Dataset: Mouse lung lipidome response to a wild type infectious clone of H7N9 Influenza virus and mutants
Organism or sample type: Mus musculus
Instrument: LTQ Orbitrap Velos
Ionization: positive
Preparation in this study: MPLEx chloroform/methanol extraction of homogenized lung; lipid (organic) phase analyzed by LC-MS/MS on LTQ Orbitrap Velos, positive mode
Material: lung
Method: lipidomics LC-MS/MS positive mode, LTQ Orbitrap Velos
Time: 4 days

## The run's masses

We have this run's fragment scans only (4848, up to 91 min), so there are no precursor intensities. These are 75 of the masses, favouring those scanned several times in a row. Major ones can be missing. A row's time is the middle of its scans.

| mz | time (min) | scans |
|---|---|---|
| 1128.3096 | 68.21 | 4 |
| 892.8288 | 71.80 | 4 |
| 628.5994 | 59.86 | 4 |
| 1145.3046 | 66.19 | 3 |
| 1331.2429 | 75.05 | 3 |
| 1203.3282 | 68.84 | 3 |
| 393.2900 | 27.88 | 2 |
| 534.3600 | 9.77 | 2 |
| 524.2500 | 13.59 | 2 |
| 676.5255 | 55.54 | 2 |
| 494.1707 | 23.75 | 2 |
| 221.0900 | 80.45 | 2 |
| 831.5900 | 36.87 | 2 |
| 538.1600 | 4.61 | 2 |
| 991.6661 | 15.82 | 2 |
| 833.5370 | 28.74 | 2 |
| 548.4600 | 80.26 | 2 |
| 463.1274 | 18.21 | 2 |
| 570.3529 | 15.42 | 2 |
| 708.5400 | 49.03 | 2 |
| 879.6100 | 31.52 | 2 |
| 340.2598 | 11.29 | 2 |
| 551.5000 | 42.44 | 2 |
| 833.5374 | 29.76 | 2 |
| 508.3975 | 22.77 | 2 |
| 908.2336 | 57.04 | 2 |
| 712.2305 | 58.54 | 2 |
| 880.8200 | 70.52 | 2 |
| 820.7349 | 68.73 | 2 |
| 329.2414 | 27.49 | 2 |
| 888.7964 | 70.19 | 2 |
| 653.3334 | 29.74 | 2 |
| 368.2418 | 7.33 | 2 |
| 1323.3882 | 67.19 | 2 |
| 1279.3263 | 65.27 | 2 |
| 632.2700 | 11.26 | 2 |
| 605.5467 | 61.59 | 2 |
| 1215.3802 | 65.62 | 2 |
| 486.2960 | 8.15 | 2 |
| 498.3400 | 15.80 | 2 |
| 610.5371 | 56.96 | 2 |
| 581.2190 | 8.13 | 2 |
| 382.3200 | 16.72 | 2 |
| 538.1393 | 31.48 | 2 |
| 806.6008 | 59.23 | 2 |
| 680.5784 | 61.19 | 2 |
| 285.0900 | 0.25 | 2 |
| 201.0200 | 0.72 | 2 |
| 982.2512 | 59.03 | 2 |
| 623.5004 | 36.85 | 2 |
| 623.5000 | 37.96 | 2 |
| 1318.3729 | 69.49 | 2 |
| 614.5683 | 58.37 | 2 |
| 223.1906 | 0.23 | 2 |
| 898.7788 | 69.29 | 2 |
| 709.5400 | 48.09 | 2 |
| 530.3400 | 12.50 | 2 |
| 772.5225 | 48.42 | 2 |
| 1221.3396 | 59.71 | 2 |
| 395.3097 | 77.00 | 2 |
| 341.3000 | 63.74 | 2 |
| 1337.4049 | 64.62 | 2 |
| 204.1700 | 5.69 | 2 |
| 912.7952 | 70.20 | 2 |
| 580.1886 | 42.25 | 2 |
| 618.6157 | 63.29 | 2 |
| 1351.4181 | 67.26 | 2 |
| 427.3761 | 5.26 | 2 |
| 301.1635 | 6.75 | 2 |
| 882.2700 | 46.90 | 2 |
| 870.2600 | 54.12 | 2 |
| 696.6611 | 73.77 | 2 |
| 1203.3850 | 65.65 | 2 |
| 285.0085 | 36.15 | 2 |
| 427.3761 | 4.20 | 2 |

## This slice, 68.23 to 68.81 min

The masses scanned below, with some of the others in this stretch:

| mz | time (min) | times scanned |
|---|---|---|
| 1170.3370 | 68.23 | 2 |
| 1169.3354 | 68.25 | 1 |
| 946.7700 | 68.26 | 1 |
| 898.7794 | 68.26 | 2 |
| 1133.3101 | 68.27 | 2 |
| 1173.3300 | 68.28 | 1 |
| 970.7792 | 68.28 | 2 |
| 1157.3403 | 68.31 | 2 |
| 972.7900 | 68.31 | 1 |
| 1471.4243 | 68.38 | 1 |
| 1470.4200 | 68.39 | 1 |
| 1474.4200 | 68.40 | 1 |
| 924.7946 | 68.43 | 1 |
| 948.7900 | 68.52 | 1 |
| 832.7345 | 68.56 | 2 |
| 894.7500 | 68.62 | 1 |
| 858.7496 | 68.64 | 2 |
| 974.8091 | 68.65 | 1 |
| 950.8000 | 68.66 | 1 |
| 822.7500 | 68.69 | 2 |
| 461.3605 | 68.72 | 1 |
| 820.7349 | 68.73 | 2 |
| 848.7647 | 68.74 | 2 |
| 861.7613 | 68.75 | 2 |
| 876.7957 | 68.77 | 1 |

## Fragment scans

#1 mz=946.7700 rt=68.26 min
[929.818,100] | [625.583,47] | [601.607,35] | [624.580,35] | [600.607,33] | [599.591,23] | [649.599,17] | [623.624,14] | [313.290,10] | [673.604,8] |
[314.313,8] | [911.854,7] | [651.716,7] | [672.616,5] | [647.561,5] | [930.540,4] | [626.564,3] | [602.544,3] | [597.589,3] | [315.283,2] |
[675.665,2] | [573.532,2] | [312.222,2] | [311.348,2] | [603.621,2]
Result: Tentative composition C61H102NO6+. The selected precursor is its M+2 isotope peak.

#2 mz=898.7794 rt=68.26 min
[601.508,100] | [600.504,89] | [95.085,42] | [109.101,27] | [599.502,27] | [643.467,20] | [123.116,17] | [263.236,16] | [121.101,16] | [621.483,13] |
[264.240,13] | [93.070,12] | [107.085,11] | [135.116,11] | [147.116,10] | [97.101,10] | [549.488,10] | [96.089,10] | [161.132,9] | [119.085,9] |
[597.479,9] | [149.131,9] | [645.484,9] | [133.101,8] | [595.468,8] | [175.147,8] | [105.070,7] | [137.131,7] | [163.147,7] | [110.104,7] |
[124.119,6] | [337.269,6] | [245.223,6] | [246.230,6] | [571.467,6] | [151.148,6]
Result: Ion formula C57H104NO6+; adduct and structure open.

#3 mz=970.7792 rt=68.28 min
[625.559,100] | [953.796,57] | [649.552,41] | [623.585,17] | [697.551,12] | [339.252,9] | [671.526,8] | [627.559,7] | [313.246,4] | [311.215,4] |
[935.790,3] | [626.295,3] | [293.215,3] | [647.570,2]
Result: Ion formula C63H104NO6+; adduct and structure open. Estimated probability 0.92.
Fragment ions:
  697.551: C48H73O3+
  649.552: C44H73O3+
  339.252: C20H35O4+

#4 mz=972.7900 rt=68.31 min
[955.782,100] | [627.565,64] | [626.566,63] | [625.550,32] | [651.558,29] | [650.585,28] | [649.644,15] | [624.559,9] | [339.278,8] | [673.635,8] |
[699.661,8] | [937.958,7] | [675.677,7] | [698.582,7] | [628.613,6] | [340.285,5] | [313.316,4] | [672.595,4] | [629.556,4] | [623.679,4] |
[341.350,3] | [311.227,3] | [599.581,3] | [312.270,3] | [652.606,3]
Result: Tentative composition C63H104NO6+. The selected precursor is its M+2 isotope peak.

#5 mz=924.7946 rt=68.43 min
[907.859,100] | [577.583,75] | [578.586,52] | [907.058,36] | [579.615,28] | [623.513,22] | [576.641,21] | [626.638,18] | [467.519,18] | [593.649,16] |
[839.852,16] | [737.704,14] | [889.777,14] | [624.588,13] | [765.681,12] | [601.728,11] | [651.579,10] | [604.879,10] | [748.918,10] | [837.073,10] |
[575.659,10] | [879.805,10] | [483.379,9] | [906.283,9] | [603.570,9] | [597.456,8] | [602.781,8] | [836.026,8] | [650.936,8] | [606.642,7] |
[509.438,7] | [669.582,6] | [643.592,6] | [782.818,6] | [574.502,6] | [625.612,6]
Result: Tentative composition C59H106NO6+.

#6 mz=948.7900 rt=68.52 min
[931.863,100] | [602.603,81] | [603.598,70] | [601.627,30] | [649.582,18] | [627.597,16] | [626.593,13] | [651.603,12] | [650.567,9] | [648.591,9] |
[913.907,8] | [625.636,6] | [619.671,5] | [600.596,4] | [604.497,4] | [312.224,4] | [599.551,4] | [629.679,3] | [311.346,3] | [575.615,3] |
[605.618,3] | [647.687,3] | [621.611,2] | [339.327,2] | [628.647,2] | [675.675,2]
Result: Tentative composition C61H104NO6+. The selected precursor is its M+2 isotope peak.

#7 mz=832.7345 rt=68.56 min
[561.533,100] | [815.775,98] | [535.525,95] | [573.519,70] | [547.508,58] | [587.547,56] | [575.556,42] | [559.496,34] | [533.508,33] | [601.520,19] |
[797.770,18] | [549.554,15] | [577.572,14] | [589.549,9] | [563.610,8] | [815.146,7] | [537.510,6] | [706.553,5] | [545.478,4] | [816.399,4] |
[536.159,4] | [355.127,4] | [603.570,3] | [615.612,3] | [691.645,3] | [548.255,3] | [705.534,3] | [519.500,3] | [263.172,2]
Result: Tentative composition C52H98NO6+.

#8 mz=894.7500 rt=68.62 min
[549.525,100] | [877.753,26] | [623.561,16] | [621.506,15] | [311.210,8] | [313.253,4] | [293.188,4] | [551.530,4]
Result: Tentative composition C57H100NO6+. This scan alone may not settle the call. Estimated probability 0.81.
Fragment ions:
  621.506: C38H69O6+

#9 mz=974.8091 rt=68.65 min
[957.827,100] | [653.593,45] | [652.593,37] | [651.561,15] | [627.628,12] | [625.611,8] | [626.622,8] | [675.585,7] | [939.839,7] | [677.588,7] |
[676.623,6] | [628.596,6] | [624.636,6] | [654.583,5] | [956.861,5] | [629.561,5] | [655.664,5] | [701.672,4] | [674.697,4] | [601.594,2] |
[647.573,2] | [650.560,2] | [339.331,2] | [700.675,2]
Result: Tentative composition C63H108NO6+.

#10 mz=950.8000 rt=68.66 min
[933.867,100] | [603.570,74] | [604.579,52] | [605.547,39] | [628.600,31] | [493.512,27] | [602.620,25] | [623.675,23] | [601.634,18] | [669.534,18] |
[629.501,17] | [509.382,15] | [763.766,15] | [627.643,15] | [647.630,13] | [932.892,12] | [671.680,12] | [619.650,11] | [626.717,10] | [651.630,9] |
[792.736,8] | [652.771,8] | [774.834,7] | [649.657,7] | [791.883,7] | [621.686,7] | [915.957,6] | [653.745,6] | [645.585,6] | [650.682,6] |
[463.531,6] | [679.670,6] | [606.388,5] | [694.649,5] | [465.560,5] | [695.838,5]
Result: Tentative composition C61H106NO6+. The selected precursor is its M+2 isotope peak. Estimated probability 0.57.

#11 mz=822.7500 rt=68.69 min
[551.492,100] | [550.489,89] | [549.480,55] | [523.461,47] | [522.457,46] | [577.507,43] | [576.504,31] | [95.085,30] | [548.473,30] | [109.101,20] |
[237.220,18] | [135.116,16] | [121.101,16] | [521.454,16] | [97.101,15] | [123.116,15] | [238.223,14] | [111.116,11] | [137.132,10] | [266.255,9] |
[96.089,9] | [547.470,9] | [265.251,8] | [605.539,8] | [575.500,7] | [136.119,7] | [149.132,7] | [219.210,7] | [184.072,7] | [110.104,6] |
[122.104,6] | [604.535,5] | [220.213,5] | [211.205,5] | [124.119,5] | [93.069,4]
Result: Ion formula C51H100NO6+; adduct and structure open. This scan alone may not settle the call.

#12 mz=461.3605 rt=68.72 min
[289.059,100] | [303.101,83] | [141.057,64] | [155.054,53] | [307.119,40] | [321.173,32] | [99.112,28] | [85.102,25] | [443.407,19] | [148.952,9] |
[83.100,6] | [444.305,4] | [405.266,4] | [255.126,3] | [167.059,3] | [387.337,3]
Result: Tentative composition C29H49O4+. This scan alone may not settle the call. Some main peaks are unassigned, so the spectrum may be mixed.

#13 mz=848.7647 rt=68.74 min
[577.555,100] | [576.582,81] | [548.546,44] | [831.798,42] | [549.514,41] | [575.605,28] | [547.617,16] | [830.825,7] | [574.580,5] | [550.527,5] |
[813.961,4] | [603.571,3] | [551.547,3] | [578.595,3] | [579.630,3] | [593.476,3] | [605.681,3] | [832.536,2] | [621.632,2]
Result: Tentative composition C53H102NO6+.
Fragment ions:
  577.555: C38H73O3+
  547.617: C39H79+

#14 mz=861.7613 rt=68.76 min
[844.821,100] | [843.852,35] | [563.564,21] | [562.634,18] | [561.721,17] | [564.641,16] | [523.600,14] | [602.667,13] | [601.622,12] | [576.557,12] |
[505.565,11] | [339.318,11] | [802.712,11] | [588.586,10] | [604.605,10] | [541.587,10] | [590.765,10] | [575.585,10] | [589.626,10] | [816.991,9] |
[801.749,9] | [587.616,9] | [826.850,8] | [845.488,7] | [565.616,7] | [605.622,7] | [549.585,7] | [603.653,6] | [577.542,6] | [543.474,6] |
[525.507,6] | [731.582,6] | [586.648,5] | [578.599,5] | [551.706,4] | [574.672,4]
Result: Tentative composition C53H101N2O6+. This ion alone may not settle the call.

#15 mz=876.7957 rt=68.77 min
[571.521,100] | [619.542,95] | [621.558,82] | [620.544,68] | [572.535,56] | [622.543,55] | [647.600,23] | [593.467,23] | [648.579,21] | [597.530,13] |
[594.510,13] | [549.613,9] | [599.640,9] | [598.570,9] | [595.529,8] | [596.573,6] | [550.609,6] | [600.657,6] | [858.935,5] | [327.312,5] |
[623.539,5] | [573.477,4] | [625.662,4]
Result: Tentative composition C55H106NO6+.

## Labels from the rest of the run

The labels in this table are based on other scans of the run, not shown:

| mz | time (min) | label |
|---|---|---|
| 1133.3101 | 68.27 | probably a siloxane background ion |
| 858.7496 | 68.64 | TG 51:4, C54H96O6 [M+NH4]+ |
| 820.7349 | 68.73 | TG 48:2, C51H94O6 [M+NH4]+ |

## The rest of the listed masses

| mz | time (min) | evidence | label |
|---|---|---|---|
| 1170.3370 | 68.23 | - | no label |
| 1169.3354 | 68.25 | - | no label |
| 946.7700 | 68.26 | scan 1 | perhaps an isotope peak of C61H102NO6+ |
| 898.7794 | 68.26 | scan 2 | probably C57H104NO6+ |
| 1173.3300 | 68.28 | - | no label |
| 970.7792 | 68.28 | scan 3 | C63H104NO6+ |
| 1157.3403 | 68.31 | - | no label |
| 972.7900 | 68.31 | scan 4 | perhaps an isotope peak of C63H104NO6+ |
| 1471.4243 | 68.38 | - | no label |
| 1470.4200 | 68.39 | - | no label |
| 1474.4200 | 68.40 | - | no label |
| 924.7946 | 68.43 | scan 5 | tentatively C59H106NO6+ |
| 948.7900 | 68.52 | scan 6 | perhaps an isotope peak of C61H104NO6+ |
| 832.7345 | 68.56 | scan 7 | tentatively C52H98NO6+ |
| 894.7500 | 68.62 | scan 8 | tentatively C57H100NO6+ |
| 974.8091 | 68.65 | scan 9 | tentatively C63H108NO6+ |
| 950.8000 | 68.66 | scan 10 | perhaps an isotope peak of C61H106NO6+ |
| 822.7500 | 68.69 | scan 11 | probably C51H100NO6+ |
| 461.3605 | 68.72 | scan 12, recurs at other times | tentatively C29H49O4+ (the spectrum may be mixed) (perhaps background, or a peak's tail) |
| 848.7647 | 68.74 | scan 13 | tentatively C53H102NO6+ |
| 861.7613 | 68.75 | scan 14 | tentatively C53H101N2O6+ |
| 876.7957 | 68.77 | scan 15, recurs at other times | tentatively C55H106NO6+ (perhaps background, or a peak's tail) |